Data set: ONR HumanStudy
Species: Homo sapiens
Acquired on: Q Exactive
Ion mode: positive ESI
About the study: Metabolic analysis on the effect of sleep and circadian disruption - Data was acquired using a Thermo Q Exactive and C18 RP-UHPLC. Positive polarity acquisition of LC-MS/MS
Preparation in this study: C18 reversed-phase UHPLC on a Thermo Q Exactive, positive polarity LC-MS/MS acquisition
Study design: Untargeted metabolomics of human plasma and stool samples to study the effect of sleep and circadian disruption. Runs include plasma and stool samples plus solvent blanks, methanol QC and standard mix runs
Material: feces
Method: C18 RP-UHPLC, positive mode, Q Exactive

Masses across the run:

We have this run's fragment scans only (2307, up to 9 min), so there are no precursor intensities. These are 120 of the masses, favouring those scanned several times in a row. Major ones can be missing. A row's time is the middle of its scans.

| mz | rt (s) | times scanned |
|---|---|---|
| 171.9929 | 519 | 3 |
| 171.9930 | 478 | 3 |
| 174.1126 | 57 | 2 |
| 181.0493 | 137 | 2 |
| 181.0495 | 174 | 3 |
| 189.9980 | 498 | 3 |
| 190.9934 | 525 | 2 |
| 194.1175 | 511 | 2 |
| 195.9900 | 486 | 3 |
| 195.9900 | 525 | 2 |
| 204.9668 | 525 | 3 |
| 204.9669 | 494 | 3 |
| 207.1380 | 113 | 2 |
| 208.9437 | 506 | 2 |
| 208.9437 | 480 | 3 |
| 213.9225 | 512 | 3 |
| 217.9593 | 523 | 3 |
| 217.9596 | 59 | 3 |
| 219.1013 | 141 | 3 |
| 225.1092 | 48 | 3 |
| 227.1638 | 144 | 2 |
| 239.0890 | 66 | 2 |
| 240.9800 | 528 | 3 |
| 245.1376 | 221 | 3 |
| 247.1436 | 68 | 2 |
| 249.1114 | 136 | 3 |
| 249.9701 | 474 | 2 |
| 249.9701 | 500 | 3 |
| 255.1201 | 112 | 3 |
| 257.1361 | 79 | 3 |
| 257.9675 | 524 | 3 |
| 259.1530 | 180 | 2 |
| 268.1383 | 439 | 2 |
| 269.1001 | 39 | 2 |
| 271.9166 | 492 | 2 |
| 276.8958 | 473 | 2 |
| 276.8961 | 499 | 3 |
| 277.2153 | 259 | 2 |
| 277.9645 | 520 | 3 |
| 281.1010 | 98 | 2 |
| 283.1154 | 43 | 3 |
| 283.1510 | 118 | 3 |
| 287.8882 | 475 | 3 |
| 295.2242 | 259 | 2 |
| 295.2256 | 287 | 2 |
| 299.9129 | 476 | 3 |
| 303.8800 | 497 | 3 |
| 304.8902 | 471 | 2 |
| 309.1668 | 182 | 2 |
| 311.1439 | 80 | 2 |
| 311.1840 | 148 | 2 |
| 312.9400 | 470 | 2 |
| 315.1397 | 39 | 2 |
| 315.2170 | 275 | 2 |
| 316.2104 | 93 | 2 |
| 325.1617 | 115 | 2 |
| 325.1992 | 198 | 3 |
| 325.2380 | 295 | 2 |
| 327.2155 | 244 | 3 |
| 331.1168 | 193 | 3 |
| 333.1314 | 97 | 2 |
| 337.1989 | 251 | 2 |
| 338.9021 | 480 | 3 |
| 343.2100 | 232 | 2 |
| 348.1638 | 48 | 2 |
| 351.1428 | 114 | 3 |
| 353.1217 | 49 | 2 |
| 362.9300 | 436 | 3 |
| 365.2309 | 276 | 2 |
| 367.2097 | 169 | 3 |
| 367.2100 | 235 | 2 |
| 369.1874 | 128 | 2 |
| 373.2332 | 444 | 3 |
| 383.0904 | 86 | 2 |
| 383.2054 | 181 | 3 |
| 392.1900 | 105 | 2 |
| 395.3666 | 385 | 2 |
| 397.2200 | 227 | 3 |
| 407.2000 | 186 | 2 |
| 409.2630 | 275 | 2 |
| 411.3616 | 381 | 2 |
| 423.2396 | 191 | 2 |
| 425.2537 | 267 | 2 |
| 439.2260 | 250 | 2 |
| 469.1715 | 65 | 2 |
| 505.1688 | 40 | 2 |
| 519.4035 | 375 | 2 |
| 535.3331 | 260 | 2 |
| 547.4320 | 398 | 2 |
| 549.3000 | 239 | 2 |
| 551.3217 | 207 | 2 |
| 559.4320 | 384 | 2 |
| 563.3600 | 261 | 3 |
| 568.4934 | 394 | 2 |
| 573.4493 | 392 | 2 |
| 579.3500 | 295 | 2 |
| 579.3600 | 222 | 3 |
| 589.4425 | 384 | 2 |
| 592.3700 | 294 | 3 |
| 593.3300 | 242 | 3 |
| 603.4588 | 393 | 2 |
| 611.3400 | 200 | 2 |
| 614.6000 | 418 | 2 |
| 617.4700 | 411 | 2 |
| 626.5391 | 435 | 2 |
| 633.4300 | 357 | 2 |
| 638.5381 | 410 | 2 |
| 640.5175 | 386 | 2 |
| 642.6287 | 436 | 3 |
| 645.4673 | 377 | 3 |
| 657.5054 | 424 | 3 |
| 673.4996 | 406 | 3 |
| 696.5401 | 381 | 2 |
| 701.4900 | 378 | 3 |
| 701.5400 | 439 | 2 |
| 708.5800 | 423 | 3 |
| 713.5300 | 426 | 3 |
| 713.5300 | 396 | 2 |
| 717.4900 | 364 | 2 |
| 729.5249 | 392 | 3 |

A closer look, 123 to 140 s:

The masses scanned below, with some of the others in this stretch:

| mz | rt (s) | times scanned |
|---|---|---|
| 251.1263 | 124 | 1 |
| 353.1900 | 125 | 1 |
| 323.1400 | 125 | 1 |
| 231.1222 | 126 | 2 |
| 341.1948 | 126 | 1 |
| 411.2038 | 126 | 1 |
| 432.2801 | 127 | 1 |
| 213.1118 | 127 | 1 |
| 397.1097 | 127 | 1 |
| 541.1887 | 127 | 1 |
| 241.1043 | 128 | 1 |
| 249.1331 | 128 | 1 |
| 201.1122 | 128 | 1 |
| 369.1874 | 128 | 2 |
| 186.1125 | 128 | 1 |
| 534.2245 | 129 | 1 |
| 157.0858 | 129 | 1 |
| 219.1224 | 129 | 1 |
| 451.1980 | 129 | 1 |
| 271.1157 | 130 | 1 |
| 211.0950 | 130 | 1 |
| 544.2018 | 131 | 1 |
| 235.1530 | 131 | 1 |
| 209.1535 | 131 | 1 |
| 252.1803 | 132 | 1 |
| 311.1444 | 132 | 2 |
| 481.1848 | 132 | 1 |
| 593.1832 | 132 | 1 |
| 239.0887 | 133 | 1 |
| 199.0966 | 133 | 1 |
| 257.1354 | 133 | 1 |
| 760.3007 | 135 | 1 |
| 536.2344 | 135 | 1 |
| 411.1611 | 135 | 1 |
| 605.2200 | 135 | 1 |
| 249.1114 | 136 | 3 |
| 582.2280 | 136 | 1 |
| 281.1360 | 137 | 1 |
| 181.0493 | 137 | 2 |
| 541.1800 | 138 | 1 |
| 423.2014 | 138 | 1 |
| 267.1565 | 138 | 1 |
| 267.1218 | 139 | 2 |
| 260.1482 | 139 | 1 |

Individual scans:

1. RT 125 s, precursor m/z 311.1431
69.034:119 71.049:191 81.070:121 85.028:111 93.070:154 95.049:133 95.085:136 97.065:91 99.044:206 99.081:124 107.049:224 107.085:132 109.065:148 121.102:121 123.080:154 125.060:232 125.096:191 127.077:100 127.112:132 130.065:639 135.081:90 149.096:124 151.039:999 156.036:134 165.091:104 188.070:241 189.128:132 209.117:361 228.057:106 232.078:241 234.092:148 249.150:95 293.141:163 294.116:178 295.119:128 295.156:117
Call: Precursor loses NH3 to 294.116. Small ions: 130.065 C9H8N+, 107.085 C8H11+, 95.085 C7H11+, 93.070 C7H9+, 85.028 C4H5O2+, 81.070 C6H9+. Ranked ion formulas (unconfirmed): C15H23N2O3S+, score 0.41. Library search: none.

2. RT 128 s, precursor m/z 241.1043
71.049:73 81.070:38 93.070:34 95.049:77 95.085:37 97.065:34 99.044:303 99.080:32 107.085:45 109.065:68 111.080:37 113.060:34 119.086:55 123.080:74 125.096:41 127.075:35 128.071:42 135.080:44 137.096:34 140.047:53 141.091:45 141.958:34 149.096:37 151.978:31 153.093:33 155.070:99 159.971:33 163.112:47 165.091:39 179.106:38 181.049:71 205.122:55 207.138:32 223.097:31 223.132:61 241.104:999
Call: Ion formula probably C10H18NaO5+. Confidence 0.58.
Peak assignments: 241.104 C10H18NaO5+ precursor | 165.091 C10H13O2+ | 155.070 C8H11O3+ | 141.091 C8H13O2+ | 137.096 C9H13O+ | 135.080 C9H11O+ | 127.075 C7H11O2+ | 119.086 C9H11+ | 113.060 C6H9O2+ | 111.080 C7H11O+ | 109.065 C7H9O+ | 107.085 C8H11+ | 99.080 C6H11O+ | 99.044 C5H7O2+ | 97.065 C6H9O+ | 95.085 C7H11+ | 95.049 C6H7O+ | 93.070 C7H9+ | 81.070 C6H9+ | 71.049 C4H7O+

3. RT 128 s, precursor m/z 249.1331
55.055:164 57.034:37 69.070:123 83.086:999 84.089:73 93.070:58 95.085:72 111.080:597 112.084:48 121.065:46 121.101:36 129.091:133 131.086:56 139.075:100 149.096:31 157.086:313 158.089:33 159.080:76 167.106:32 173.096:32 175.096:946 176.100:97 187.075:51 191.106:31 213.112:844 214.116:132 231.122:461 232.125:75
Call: Tentatively the lipid MG 8:1;O2 (C11H20O6, [M+H]+). Confidence 0.56.
Peak assignments: 231.122 C11H19O5+ loss of H2O | 213.112 C11H17O4+ loss of 2 H2O | 175.096 C8H15O4+ loss of C3H6O2 | 159.080 C11H11O+ | 157.086 C8H13O3+ loss of C3H8O3 | 139.075 C8H11O2+ | 131.086 C10H11+ | 129.091 C7H13O2+ | 121.065 C8H9O+ | 111.080 C7H11O+ | 95.085 C7H11+ | 93.070 C7H9+ | 83.086 C6H11+ | 69.070 C5H9+ | 55.055 C4H7+

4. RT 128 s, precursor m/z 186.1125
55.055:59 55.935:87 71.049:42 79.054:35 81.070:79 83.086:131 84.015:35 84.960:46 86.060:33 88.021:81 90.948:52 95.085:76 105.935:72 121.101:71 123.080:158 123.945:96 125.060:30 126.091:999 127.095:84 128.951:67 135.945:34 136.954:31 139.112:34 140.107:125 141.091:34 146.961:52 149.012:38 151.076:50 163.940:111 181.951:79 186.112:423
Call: C9H16NO3+; most likely C9H15NO3 as [M+H]+. No structure assigned. Confidence 0.90.
Peak assignments: 186.112 C9H16NO3+ precursor | 151.076 C9H11O2+ loss of H2O + NH3 | 140.107 C8H14NO+ loss of CH2O2 | 126.091 C7H12NO+ loss of C2H4O2 | 95.085 C7H11+ loss of C2H5NO3 | 83.086 C6H11+ | 81.070 C6H9+ | 71.049 C4H7O+ | 55.055 C4H7+

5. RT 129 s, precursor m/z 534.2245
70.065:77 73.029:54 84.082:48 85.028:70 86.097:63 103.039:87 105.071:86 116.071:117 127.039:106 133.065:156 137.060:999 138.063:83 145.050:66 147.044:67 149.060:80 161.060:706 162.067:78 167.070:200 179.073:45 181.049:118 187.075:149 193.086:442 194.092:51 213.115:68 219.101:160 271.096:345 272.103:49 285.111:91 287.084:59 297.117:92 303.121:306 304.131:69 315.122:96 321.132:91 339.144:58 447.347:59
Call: Small ions: 116.071 C5H10NO2+, 105.071 C8H9+, 103.039 C4H7O3+, 86.097 C5H12N+, 85.028 C4H5O2+, 73.029 C3H5O2+, 70.065 C4H8N+. No confident formula. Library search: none.

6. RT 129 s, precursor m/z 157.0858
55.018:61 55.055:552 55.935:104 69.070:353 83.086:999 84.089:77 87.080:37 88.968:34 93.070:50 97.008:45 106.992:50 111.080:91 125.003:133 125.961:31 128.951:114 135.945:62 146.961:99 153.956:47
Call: C8H13O3+; most likely C8H12O3 as [M+H]+. No structure assigned. Confidence 0.75.
Possible structures (probability): Suberic acid, O=C(O)CCCCCCC(=O)O as [M+H-H2O]+, p=0.19 | 4,4-dimethyloxepane-2,7-dione, CC1(C)CCC(=O)OC(=O)C1 as [M+H]+, p=0.06 | 3-ethyl-3-methyloxane-2,6-dione, CCC1(C)CCC(=O)OC1=O as [M+H]+, p=0.05 | 3,3-dimethyloxepane-2,7-dione, CC1(C)CCCC(=O)OC1=O as [M+H]+, p=0.04 | oxonane-2,9-dione, O=C1CCCCCCC(=O)O1 as [M+H]+, p=0.04 | none of these, p=0.62
Peak assignments: 111.080 C7H11O+ loss of CH2O2 | 93.070 C7H9+ loss of CH2O2 + H2O | 83.086 C6H11+ loss of C2H2O3 | 69.070 C5H9+ loss of C3H4O3 | 55.055 C4H7+ | 55.018 C3H3O+

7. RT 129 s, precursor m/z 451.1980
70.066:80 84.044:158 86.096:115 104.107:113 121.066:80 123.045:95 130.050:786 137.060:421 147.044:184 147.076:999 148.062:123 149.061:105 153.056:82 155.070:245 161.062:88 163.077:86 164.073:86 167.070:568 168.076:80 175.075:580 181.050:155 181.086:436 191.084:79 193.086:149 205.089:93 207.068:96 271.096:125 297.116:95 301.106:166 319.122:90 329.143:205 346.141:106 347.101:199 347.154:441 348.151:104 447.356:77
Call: Small ions: 130.050 C5H8NO3+, 104.107 C5H14NO+, 86.096 C5H12N+, 84.044 C4H6NO+, 70.066 C4H8N+. Ranked ion formulas (unconfirmed): C24H27N4O5+, score 0.08. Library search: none.

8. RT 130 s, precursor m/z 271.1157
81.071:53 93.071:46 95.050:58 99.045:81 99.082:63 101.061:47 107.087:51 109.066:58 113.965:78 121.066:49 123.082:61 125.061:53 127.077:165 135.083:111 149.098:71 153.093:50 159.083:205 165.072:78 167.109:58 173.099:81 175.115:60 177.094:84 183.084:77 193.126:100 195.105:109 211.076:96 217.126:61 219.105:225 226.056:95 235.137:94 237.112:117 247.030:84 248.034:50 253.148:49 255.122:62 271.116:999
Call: Appears at about the same time as scan 3, and together they fit one molecule, C11H20O6, as [M+H]+ there and [M+Na]+ here. That would make the ion C11H20NaO6+.

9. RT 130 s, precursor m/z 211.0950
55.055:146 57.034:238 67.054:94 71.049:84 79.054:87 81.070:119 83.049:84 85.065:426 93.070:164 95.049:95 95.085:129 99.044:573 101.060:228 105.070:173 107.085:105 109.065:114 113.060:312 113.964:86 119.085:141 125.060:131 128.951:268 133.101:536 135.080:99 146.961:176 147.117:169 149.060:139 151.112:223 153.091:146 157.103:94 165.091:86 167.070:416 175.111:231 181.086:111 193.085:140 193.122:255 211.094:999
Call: Precursor loses H2O to 193.085, CH2O2 to 165.091. Ranked ion formulas (unconfirmed): C11H15O4+, score 0.76. If right, neutral C11H14O4, [M+H]+. Assuming C11H15O4+: assigned product ions: 193.085 C11H13O3+, 181.086 C10H13O3+, 167.070 C9H11O3+, 165.091 C10H13O2+, 153.091 C9H13O2+, 149.060 C9H9O2+, 135.080 C9H11O+, 133.101 C10H13+, 125.060 C7H9O2+, 119.085 C9H11+, 113.060 C6H9O2+, 109.065 C7H9O+, 107.085 C8H11+, 105.070 C8H9+, 101.060 C5H9O2+, 99.044 C5H7O2+, 95.085 C7H11+, 95.049 C6H7O+, 93.070 C7H9+, 85.065 C5H9O+, 83.049 C5H7O+, 81.070 C6H9+, 79.054 C6H7+, 71.049 C4H7O+, 67.054 C5H7+, 57.034 C3H5O+, 55.055 C4H7+. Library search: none.

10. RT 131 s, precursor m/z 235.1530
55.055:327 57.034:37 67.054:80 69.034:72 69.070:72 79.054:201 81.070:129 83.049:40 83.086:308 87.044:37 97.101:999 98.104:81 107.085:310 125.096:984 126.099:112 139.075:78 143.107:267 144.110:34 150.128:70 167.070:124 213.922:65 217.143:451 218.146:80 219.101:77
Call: Tentatively the lipid MG 8:0;O (C11H22O5, [M+H]+). Confidence 0.76.
Peak assignments: 217.143 C11H21O4+ loss of H2O | 143.107 C8H15O2+ loss of C3H8O3 | 139.075 C8H11O2+ | 107.085 C8H11+ | 97.101 C7H13+ | 83.086 C6H11+ | 81.070 C6H9+ | 79.054 C6H7+ | 69.070 C5H9+ | 69.034 C4H5O+ | 67.054 C5H7+ | 55.055 C4H7+

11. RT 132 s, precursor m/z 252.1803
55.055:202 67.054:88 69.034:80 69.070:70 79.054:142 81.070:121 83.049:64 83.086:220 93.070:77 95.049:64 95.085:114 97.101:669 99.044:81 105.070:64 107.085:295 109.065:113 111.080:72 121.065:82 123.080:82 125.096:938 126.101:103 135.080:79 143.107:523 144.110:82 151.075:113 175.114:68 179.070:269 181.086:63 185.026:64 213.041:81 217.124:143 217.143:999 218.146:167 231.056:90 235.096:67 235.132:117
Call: Appears at about the same time as scan 10, and the two masses fit one molecule, C11H22O5, as [M+H]+ there and [M+NH4]+ here. The ion is then C11H26NO5+.
Peak assignments: 217.143 C11H21O4+ loss of H2O + NH3 | 143.107 C8H15O2+ | 135.080 C9H11O+ | 121.065 C8H9O+ | 111.080 C7H11O+ | 109.065 C7H9O+ | 107.085 C8H11+ | 105.070 C8H9+ | 99.044 C5H7O2+ | 97.101 C7H13+ | 95.085 C7H11+ | 95.049 C6H7O+ | 93.070 C7H9+ | 83.086 C6H11+ | 83.049 C5H7O+ | 81.070 C6H9+ | 79.054 C6H7+ | 69.070 C5H9+ | 69.034 C4H5O+ | 67.054 C5H7+ | 55.055 C4H7+

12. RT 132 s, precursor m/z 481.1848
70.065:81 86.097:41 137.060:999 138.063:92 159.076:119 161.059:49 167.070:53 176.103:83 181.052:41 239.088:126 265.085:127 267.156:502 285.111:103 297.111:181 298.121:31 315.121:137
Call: Ion formula probably C27H29O8+. This scan alone may not settle the call. Confidence 0.84.
Peak assignments: 315.121 C18H19O5+ | 297.111 C18H17O4+ | 285.111 C17H17O4+ | 265.085 C17H13O3+ | 167.070 C9H11O3+ | 161.059 C10H9O2+ | 137.060 C8H9O2+

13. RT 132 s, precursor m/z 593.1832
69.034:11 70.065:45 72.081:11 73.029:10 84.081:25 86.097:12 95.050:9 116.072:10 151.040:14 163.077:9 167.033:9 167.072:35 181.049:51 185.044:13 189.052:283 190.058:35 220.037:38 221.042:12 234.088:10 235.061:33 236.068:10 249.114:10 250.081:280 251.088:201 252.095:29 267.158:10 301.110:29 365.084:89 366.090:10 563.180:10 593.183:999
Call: Small ions: 84.081 C5H10N+, 70.065 C4H8N+. No confident formula. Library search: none.

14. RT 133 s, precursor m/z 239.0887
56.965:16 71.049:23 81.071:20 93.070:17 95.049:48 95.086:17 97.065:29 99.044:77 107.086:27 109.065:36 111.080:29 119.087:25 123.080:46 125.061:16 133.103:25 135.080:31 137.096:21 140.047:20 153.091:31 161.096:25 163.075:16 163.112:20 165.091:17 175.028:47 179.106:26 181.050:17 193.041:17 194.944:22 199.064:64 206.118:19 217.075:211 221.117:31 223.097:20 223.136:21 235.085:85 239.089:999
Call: Ion formula probably C10H16NaO5+. This scan alone may not settle the call.

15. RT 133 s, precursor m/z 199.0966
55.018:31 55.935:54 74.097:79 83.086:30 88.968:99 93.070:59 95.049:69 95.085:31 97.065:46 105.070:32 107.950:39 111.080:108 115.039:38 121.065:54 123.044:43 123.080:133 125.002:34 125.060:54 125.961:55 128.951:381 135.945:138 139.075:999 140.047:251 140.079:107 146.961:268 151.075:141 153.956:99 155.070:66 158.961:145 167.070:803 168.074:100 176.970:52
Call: C10H15O4+; most likely C10H14O4 as [M+H]+. No structure assigned. Confidence 0.96.
Peak assignments: 167.070 C9H11O3+ loss of CH4O | 155.070 C8H11O3+ loss of C2H4O | 151.075 C9H11O2+ loss of CH4O2 | 139.075 C8H11O2+ loss of C2H4O2 | 125.060 C7H9O2+ loss of C3H6O2 | 123.044 C7H7O2+ loss of C3H8O2 | 121.065 C8H9O+ loss of C2H6O3 | 111.080 C7H11O+ loss of C3H4O3 | 97.065 C6H9O+ | 95.049 C6H7O+ | 93.070 C7H9+

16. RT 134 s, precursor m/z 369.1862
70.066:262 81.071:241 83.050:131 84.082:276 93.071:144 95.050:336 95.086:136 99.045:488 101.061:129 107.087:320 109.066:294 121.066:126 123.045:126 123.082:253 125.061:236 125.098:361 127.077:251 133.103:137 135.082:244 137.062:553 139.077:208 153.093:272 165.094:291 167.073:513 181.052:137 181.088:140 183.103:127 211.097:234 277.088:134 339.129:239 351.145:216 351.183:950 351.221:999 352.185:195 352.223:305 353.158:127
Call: Small ions: 123.045 C7H7O2+, 121.066 C8H9O+, 101.061 C5H9O2+, 99.045 C5H7O2+, 95.086 C7H11+, 95.050 C6H7O+, 93.071 C7H9+, 84.082 C5H10N+, 83.050 C5H7O+, 81.071 C6H9+, 70.066 C4H8N+. No confident formula. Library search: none.

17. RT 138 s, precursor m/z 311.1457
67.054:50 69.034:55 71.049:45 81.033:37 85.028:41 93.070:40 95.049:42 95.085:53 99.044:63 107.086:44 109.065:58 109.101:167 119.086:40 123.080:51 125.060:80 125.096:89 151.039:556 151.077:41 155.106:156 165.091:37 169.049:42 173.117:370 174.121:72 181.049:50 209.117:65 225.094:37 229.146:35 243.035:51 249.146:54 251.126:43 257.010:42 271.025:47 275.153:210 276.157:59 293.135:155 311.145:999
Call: C14H24NaO6+; most likely C14H24O6 as [M+Na]+. No structure assigned. Confidence 0.74.
Peak assignments: 311.145 C14H24NaO6+ precursor | 293.135 C14H22NaO5+ loss of H2O | 251.126 C12H20NaO4+ loss of C2H4O2 | 249.146 C13H22NaO3+ loss of CH2O3 | 209.117 C12H17O3+ | 173.117 C9H17O3+ | 169.049 C8H9O4+ | 165.091 C10H13O2+ | 155.106 C9H15O2+ | 151.039 C8H7O3+ | 125.060 C7H9O2+ | 119.086 C9H11+ | 109.101 C8H13+ | 109.065 C7H9O+ | 107.086 C8H11+ | 99.044 C5H7O2+ | 95.085 C7H11+ | 95.049 C6H7O+ | 93.070 C7H9+ | 85.028 C4H5O2+ | 81.033 C5H5O+ | 71.049 C4H7O+ | 69.034 C4H5O+ | 67.054 C5H7+

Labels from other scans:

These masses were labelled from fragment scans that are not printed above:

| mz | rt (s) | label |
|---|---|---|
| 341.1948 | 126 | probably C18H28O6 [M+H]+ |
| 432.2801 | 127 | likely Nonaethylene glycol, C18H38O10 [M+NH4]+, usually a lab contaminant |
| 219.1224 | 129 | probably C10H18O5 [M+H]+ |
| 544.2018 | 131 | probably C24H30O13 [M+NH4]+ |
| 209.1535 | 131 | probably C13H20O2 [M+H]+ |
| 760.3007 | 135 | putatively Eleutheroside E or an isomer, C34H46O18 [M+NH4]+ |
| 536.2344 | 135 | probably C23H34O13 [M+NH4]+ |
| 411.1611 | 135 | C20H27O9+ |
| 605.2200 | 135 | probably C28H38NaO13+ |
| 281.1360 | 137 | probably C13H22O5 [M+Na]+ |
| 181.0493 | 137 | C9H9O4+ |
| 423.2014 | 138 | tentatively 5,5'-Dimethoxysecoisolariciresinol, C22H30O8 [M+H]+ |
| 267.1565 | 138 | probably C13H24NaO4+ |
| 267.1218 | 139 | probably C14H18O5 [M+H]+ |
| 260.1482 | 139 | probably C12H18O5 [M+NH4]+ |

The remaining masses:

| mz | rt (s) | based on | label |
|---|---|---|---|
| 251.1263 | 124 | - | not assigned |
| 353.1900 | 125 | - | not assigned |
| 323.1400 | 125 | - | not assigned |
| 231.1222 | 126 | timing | probably [M+H-H2O]+ of the molecule that gives 249.1331 (tentatively MG 8:1;O2) |
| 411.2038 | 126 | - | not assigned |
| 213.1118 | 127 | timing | probably [M+H-2H2O]+ of the molecule that gives 249.1331 (tentatively MG 8:1;O2) |
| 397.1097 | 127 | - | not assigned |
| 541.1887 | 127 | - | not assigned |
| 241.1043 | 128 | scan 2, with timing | probably [M+Na]+ of the molecule that gives 219.1224 (C10H18O5) |
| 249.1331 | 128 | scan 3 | tentatively MG 8:1;O2, C11H20O6 [M+H]+ |
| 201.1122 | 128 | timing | probably [M+H-H2O]+ of the molecule that gives 219.1224 (C10H18O5) |
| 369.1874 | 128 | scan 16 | not assigned |
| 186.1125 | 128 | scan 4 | probably C9H15NO3 [M+H]+ |
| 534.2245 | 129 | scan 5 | not assigned |
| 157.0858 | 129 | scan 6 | probably C8H12O3 [M+H]+ |
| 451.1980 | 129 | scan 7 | not assigned |
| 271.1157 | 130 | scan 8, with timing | probably [M+Na]+ of the molecule that gives 249.1331 (tentatively MG 8:1;O2) |
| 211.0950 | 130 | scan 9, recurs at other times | not assigned (perhaps background, or a peak's tail) |
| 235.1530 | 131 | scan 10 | tentatively MG 8:0;O, C11H22O5 [M+H]+ |
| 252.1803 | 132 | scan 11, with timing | probably [M+NH4]+ of the molecule that gives 235.1530 (tentatively MG 8:0;O) |
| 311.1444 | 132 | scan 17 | probably C14H24O6 [M+Na]+ |
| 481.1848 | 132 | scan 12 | tentatively C27H29O8+ |
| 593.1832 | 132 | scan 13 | not assigned |
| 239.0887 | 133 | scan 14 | tentatively C10H16NaO5+ |
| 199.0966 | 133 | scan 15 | probably C10H14O4 [M+H]+ |
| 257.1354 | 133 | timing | probably [M+Na]+ of the molecule that gives 235.1530 (tentatively MG 8:0;O) |
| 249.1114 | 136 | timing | probably [M+H-H2O]+ of the molecule that gives 267.1218 (C14H18O5) |
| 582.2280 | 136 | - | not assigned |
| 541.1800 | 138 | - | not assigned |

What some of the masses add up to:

- At 128 s, 4 masses probably come from one molecule, tentatively MG 8:1;O2 (C11H20O6): 249.1331 [M+H]+, 271.1157 [M+Na]+, 231.1222 [M+H-H2O]+ and 213.1118 [M+H-2H2O]+.
- At 129 s, 3 masses probably come from one molecule, C10H18O5: 219.1224 [M+H]+, 241.1043 [M+Na]+ and 201.1122 [M+H-H2O]+.
- At 131 s, 3 masses probably come from one molecule, tentatively MG 8:0;O (C11H22O5): 235.1530 [M+H]+, 257.1354 [M+Na]+ and 252.1803 [M+NH4]+.
- At 139 s, 2 masses probably come from one molecule, C14H18O5: 267.1218 [M+H]+ and 249.1114 [M+H-H2O]+.